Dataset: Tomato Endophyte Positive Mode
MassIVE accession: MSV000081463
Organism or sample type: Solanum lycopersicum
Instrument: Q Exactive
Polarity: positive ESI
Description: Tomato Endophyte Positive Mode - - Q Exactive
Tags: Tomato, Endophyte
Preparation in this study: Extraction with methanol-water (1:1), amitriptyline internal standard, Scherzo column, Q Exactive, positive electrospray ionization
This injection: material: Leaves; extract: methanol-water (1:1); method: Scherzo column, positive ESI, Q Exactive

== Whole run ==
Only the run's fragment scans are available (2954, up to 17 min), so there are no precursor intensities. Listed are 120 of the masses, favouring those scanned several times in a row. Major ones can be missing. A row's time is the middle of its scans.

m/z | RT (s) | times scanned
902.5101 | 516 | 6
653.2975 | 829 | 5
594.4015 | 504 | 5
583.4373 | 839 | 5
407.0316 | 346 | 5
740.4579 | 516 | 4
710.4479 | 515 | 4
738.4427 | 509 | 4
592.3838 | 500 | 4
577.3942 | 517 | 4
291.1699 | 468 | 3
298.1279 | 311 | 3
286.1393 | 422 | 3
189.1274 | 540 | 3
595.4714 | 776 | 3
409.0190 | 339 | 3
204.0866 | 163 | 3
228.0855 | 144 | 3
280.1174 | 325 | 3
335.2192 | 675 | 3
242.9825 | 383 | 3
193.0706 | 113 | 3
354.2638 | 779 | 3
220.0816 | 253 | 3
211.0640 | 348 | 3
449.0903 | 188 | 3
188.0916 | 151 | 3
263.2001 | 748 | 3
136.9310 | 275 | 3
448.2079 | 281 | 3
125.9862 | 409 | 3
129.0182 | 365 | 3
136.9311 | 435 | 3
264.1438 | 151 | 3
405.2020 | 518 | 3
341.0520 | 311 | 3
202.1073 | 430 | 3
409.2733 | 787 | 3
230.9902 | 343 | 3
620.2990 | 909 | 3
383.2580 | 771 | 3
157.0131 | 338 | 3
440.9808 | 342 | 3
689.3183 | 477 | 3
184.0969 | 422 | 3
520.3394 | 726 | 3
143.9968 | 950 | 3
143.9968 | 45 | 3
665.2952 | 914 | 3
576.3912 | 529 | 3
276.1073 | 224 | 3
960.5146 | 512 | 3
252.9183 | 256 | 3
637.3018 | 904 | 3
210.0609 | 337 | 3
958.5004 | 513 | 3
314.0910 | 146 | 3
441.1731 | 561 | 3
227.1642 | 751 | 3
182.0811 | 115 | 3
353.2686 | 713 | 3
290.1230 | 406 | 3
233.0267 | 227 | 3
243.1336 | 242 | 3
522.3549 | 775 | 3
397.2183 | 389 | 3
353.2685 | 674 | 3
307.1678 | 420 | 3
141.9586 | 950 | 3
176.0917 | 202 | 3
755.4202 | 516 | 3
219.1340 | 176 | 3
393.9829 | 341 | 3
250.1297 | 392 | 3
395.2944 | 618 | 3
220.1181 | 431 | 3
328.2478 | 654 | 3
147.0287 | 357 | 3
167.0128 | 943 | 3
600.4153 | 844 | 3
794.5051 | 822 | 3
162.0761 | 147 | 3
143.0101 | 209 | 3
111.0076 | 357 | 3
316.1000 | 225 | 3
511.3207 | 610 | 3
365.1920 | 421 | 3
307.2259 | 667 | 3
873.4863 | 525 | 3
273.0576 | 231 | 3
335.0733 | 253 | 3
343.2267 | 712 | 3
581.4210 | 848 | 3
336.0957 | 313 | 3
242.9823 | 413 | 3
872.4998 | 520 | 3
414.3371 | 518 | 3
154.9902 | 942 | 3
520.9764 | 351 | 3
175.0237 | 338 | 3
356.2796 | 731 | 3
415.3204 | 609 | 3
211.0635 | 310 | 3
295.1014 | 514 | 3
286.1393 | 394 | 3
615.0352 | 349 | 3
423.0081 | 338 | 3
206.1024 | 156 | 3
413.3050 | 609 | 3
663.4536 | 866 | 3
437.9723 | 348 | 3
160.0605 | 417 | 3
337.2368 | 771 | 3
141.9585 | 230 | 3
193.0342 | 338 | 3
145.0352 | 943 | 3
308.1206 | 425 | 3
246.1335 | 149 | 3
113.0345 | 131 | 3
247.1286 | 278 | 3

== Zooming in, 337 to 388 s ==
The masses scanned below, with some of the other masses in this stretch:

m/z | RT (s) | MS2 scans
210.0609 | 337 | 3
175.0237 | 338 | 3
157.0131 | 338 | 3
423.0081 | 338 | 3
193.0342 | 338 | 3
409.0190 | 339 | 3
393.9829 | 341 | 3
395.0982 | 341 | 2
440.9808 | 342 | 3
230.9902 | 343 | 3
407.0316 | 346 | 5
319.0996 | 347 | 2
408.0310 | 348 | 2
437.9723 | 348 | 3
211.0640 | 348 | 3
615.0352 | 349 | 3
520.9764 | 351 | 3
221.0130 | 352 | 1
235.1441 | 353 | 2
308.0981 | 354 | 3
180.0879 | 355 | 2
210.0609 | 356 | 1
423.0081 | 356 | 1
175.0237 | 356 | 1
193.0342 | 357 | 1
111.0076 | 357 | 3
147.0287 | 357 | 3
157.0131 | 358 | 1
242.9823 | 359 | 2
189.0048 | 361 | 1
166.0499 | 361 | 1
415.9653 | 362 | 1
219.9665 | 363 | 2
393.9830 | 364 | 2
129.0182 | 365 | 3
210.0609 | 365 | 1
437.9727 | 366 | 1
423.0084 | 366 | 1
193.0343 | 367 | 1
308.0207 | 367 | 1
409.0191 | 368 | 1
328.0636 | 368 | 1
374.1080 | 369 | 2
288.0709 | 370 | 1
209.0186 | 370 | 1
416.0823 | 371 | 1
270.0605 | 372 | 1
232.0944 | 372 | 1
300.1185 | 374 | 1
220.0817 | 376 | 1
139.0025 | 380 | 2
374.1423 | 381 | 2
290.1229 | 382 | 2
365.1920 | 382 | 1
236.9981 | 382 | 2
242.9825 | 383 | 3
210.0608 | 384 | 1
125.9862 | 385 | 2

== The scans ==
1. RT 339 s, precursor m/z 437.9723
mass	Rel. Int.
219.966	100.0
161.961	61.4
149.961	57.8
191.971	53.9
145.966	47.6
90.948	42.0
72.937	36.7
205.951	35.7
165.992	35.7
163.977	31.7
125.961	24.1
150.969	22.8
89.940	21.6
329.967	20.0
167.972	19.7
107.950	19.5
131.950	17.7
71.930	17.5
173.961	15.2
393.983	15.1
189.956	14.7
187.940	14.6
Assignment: Likely inorganic or metal-containing ion.

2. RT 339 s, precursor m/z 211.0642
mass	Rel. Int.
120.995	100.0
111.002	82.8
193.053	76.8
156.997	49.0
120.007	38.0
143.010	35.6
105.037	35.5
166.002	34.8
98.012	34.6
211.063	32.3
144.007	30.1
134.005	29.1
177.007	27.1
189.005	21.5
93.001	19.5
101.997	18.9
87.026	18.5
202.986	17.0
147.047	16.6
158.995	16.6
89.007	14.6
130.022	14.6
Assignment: Ion formula C7H15O5S+; adduct and structure open. A better scan would help confirm this.

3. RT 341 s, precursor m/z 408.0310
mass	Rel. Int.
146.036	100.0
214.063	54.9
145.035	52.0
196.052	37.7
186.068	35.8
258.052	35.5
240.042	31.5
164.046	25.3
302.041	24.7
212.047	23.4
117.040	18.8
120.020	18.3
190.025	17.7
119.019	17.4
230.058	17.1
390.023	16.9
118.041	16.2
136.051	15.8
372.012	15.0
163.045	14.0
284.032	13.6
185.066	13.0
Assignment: Best formula C14H7F2N7O4S as [M+H]+; not identified further.
Fragment ions: 390.023 = C14H6F2N7O3S+ | 230.058 = C9H5FN7+

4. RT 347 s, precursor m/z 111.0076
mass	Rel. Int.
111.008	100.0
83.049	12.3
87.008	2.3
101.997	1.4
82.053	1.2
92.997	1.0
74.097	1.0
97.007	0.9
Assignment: Ion formula C5H3O3+; adduct and structure open. May be an in-source fragment.

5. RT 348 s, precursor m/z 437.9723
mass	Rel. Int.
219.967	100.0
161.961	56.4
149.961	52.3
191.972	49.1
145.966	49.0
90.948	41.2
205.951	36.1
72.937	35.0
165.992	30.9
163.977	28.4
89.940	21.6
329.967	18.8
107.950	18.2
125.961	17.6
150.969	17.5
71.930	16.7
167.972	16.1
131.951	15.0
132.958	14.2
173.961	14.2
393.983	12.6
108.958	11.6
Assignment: Likely inorganic or metal-containing ion.

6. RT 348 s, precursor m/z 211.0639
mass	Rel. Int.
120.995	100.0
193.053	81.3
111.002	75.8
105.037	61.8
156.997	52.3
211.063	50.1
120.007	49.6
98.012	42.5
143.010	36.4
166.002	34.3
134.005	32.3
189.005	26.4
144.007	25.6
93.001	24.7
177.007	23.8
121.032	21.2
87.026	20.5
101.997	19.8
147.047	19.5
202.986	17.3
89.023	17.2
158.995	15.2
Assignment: Ion formula C7H15O5S+; adduct and structure open. A better scan would help confirm this.

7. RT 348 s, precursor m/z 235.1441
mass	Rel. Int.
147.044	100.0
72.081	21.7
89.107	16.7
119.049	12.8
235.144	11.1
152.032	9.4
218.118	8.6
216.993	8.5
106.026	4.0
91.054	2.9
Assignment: [M+H]+ of C13H18N2O2; probably Coumaroyl putrescin, NCCCCNC(=O)C=Cc1ccc(O)cc1 or a near isomer. Class: Cinnamic acids and derivatives.
Fragment ions: 235.144 = precursor | 218.118 = C13H16NO2+ | 147.044 = C9H7O2+ | 119.049 = C8H7O+ | 89.107 = C4H13N2+ | 72.081 = C4H10N+
Structure candidates for C13H18N2O2 [M+H]+, most likely first: Coumaroyl putrescin, NCCCCNC(=O)C=Cc1ccc(O)cc1, p=0.44 | none of these, p=0.56

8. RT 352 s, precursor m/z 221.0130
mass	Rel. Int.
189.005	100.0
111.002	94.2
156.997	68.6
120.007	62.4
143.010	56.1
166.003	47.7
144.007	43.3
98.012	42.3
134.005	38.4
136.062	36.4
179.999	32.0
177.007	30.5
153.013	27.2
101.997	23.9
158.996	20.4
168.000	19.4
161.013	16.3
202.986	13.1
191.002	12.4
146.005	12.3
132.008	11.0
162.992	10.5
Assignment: Reads as calcium adduct ion (CaC6H12NO3Cl+).

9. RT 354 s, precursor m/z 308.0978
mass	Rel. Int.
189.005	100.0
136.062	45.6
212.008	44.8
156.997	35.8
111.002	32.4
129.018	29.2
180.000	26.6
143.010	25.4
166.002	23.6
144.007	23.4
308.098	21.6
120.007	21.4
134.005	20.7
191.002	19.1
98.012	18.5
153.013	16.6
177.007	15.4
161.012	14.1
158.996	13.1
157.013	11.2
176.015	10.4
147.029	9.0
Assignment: Ion formula C11H18NO9+; adduct and structure open. A better scan would help confirm this.

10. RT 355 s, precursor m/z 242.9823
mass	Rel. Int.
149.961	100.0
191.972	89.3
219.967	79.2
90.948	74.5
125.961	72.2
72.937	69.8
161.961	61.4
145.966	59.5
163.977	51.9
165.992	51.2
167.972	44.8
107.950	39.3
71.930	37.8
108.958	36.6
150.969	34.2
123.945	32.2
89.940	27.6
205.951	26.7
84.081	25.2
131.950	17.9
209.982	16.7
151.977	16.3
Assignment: Likely inorganic or metal-containing ion.

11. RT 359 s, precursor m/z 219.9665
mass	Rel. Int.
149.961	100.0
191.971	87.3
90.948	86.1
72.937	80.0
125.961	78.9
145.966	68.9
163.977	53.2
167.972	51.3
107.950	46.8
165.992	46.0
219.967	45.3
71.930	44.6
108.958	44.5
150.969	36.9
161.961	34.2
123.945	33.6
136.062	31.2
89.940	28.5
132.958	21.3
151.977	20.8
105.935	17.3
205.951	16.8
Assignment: Likely inorganic or metal-containing ion.

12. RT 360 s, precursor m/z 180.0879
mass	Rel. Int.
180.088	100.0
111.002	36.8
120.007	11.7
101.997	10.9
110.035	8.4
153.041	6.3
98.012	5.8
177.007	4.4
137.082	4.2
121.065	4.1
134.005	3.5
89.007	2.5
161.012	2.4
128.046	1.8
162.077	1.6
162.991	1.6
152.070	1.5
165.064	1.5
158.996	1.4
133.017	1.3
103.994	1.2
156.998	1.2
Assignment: Tentative composition C7H10N5O+.

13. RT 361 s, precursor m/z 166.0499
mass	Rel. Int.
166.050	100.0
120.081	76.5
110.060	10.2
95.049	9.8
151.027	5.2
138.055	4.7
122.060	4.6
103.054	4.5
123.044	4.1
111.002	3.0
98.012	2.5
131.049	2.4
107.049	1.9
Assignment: C8H8NO3+; most likely C8H7NO3 as [M+H]+. No structure assigned.

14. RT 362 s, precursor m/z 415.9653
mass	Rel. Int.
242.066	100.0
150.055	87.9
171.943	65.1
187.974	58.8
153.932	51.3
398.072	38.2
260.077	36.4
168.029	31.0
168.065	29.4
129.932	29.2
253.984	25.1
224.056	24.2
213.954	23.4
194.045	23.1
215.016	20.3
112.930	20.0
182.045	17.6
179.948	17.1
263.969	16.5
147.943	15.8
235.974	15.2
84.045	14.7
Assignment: Low-mass fragments fit 84.045 C4H6NO+.

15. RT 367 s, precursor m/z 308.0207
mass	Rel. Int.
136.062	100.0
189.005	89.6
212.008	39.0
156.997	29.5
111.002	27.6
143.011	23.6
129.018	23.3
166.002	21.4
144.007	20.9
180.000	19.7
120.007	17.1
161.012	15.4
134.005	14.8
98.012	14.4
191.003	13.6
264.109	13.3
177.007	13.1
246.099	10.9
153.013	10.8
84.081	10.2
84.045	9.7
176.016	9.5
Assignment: Reads as calcium adduct ion (CaC9H15NO6Cl+).

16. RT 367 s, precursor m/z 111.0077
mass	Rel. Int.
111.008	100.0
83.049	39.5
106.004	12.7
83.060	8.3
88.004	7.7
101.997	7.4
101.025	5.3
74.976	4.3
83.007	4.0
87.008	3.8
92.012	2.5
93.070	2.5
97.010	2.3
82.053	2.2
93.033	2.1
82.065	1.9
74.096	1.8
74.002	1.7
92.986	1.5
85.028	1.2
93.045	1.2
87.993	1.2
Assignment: Ion formula C5H3O3+; adduct and structure open. May be an in-source fragment.

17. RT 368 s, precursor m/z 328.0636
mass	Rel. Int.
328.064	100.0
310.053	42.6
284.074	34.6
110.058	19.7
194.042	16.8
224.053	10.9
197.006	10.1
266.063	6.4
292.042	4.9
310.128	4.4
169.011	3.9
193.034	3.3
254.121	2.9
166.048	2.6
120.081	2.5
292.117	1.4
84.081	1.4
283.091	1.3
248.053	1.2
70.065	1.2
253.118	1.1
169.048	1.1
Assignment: C11H15NNaO9+; most likely C11H15NO9 as [M+Na]+. No structure assigned. Class: Carboxylic acids and derivatives.
Fragment ions: 328.064 = precursor | 310.053 = C11H13NNaO8+ | 284.074 = C10H15NNaO7+ | 266.063 = C10H13NNaO6+ | 224.053 = C8H11NNaO5+ | 197.006 = C6H6NaO6+ | 194.042 = C7H9NNaO4+ | 193.034 = C6H9O7+ | 169.011 = C5H6NaO5+ | 166.048 = C6H9NNaO3+ | 120.081 = C8H10N+ | 110.058 = C4H9NNaO+

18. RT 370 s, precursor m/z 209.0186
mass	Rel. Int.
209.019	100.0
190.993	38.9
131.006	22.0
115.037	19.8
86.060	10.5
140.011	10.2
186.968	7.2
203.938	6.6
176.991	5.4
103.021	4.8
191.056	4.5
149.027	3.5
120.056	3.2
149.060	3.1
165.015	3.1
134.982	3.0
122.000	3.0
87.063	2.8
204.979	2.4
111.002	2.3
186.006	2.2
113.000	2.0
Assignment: C4H11NaO6P+; most likely C4H11O6P as [M+Na]+. No structure assigned.

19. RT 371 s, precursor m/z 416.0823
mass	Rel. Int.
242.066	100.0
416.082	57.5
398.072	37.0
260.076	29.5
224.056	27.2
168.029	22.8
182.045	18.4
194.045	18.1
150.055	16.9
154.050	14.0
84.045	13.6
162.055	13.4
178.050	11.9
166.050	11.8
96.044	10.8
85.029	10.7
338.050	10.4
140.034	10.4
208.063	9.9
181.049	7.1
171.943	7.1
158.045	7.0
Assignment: Tentative composition C16H18NO12+.
Fragment ions: 416.082 = precursor | 398.072 = C16H16NO11+ | 338.050 = C14H12NO9+ | 260.076 = C10H14NO7+ | 242.066 = C10H12NO6+ | 224.056 = C10H10NO5+ | 194.045 = C9H8NO4+ | 182.045 = C8H8NO4+ | 181.049 = C9H9O4+ | 178.050 = C9H8NO3+ | 168.029 = C7H6NO4+ | 166.050 = C8H8NO3+ | 162.055 = C9H8NO2+ | 158.045 = C6H8NO4+ | 154.050 = C7H8NO3+ | 150.055 = C8H8NO2+ | 140.034 = C6H6NO3+ | 96.044 = C5H6NO+ | 85.029 = C4H5O2+ | 84.045 = C4H6NO+

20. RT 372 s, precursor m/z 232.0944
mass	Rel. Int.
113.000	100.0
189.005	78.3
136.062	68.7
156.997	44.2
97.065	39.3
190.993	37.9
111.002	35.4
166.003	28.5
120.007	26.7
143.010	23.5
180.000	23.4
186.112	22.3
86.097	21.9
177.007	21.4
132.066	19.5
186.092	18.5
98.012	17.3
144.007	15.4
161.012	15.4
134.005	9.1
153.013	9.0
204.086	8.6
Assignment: Ion formula C11H15NNaO3+; adduct and structure open. This ion alone may not settle the call. Much of the strong signal is not assigned to this ion.

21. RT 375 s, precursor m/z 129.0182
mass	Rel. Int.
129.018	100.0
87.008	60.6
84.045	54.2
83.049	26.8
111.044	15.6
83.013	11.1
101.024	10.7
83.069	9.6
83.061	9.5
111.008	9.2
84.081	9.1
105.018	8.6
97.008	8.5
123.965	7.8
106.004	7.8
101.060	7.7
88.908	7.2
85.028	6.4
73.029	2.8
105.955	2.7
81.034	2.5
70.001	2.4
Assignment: Precursor loses H2O to 111.008, CO to 101.024, C2H2O to 87.008, CH2O2 to 83.013. Low-mass fragments fit 111.008 C5H3O3+, 87.008 C3H3O3+, 85.028 C4H5O2+, 83.013 C4H3O2+.

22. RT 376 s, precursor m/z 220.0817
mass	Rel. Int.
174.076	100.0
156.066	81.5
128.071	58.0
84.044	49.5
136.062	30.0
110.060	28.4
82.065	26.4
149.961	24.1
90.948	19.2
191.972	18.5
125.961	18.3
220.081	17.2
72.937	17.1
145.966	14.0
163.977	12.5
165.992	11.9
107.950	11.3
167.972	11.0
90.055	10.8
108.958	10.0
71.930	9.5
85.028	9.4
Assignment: C8H14NO6+; most likely C8H13NO6 as [M+H]+. No structure assigned. Class: Carboxylic acids and derivatives. A better scan would help confirm this.
Fragment ions: 220.081 = precursor | 174.076 = C7H12NO4+ | 156.066 = C7H10NO3+ | 128.071 = C6H10NO2+ | 110.060 = C6H8NO+ | 90.055 = C3H8NO2+ | 85.028 = C4H5O2+ | 84.044 = C4H6NO+ | 82.065 = C5H8N+
Structure candidates for C8H13NO6 [M+H]+, most likely first: 2-(1-carboxyethylamino)pentanedioic acid, CC(NC(CCC(=O)O)C(=O)O)C(=O)O, p=0.34 | 2-(1-carboxypropylamino)butanedioic acid, CCC(NC(CC(=O)O)C(=O)O)C(=O)O, p=0.04 | none of these, p=0.62

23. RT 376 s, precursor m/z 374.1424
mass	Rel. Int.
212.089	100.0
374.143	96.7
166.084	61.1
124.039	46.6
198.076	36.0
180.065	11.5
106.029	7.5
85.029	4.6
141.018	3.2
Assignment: Tentative composition C14H25NNaO9+. A better scan would help confirm this.
Fragment ions: 374.143 = precursor | 212.089 = C8H15NNaO4+ | 198.076 = C9H12NO4+ | 180.065 = C9H10NO3+ | 166.084 = C7H13NNaO2+ | 124.039 = C6H6NO2+ | 106.029 = C6H4NO+ | 85.029 = C4H5O2+

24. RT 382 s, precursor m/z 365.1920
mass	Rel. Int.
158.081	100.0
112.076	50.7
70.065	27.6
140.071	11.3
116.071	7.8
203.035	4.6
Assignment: Tentative composition C15H29N2O8+. Class: Carboxylic acids and derivatives.
Fragment ions: 158.081 = C7H12NO3+ | 140.071 = C7H10NO2+ | 116.071 = C5H10NO2+ | 112.076 = C6H10NO+ | 70.065 = C4H8N+

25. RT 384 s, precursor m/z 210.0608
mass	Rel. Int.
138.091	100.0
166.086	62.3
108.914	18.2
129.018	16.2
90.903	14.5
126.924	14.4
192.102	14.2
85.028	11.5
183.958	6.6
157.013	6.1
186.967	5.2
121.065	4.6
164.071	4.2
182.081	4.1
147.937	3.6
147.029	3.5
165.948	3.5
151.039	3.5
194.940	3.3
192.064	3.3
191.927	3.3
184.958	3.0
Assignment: Ion formula C6H12NO7+; adduct and structure open. A better scan would help confirm this.

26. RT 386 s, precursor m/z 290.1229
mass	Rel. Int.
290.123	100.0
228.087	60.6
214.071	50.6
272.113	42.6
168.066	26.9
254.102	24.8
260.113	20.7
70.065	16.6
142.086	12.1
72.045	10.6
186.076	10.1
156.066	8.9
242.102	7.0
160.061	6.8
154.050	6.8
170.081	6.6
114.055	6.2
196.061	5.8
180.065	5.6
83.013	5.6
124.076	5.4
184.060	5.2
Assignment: C12H20NO7+; most likely C12H19NO7 as [M+H]+. No structure assigned.
Fragment ions: 290.123 = precursor | 272.113 = C12H18NO6+ | 260.113 = C11H18NO6+ | 254.102 = C12H16NO5+ | 242.102 = C11H16NO5+ | 228.087 = C10H14NO5+ | 214.071 = C9H12NO5+ | 196.061 = C9H10NO4+ | 186.076 = C8H12NO4+ | 184.060 = C8H10NO4+ | 180.065 = C9H10NO3+ | 170.081 = C8H12NO3+ | 168.066 = C8H10NO3+ | 160.061 = C6H10NO4+ | 156.066 = C7H10NO3+ | 154.050 = C7H8NO3+ | 142.086 = C7H12NO2+ | 124.076 = C7H10NO+ | 114.055 = C5H8NO2+ | 83.013 = C4H3O2+ | 72.045 = C3H6NO+ | 70.065 = C4H8N+
Structure candidates for C12H19NO7 [M+H]+, most likely first: COC1=C(NC(C(=O)O)C(C)O)CC(O)(CO)CC1=O (in silico), p=0.10 | none of these, p=0.90

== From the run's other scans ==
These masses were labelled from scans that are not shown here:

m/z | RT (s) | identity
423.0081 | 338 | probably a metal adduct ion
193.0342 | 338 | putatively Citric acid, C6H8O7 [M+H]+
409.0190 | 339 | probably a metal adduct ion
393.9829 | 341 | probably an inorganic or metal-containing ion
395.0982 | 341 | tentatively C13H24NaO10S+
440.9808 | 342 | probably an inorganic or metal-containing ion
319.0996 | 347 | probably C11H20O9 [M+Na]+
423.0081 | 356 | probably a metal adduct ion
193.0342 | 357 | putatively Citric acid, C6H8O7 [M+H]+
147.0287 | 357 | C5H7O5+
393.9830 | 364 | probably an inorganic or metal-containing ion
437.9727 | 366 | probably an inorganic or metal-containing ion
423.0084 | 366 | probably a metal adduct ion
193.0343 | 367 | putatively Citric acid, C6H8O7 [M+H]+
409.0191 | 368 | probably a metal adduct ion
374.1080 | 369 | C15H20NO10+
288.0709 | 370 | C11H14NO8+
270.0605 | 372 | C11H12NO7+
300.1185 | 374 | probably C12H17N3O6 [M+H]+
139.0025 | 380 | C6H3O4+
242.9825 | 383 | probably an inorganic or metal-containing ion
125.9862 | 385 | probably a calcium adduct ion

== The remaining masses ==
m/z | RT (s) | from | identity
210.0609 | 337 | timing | probably [M+NH4]+ of the molecule that gives 193.0342 (putatively Citric acid)
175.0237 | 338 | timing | probably [M+H-H2O]+ of the molecule that gives 193.0342 (putatively Citric acid)
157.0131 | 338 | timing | probably [M+H-2H2O]+ of the molecule that gives 193.0342 (putatively Citric acid)
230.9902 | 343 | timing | probably [M+K]+ of the molecule that gives 193.0342 (putatively Citric acid)
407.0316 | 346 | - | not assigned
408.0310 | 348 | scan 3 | probably C14H7F2N7O4S [M+H]+
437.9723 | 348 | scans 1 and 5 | probably an inorganic or metal-containing ion
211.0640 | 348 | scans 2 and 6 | probably C7H15O5S+
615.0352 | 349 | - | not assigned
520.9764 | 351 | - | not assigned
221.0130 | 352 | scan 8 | probably a calcium adduct ion
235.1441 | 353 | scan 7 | likely Coumaroyl putrescin or an isomer, C13H18N2O2 [M+H]+
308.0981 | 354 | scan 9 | probably C11H18NO9+
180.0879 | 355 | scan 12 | tentatively C7H10N5O+
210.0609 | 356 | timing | probably [M+NH4]+ of the molecule that gives 193.0342 (putatively Citric acid)
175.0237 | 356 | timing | probably [M+H-H2O]+ of the molecule that gives 193.0342 (putatively Citric acid)
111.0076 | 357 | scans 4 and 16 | probably C5H3O3+
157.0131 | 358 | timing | probably [M+H-2H2O]+ of the molecule that gives 193.0342 (putatively Citric acid)
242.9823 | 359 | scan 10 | probably an inorganic or metal-containing ion
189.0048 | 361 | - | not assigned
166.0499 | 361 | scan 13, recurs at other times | probably C8H7NO3 [M+H]+ (perhaps background, or a peak's tail)
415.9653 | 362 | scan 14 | not assigned
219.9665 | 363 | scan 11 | probably an inorganic or metal-containing ion
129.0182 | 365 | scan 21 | not assigned
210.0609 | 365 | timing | probably [M+NH4]+ of the molecule that gives 193.0343 (putatively Citric acid)
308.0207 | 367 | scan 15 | probably a calcium adduct ion
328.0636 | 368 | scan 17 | probably C11H15NO9 [M+Na]+
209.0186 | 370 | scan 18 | probably C4H11O6P [M+Na]+
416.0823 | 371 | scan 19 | tentatively C16H18NO12+
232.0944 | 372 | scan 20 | probably C11H15NNaO3+ (the spectrum may be mixed)
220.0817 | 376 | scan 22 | probably C8H13NO6 [M+H]+
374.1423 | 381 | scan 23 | tentatively C14H25NNaO9+
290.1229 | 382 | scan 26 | probably C12H19NO7 [M+H]+
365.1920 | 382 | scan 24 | tentatively C15H29N2O8+
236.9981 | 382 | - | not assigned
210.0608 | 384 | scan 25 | probably C6H12NO7+

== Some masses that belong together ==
- At 338 s, 5 masses probably come from one molecule, putatively Citric acid (C6H8O7): 193.0342 [M+H]+, 210.0609 [M+NH4]+, 230.9902 [M+K]+, 175.0237 [M+H-H2O]+ and 157.0131 [M+H-2H2O]+.
- At 357 s, 4 masses probably come from one molecule, putatively Citric acid (C6H8O7): 193.0342 [M+H]+, 210.0609 [M+NH4]+, 175.0237 [M+H-H2O]+ and 157.0131 [M+H-2H2O]+.
- At 367 s, 2 masses probably come from one molecule, putatively Citric acid (C6H8O7): 193.0343 [M+H]+ and 210.0609 [M+NH4]+.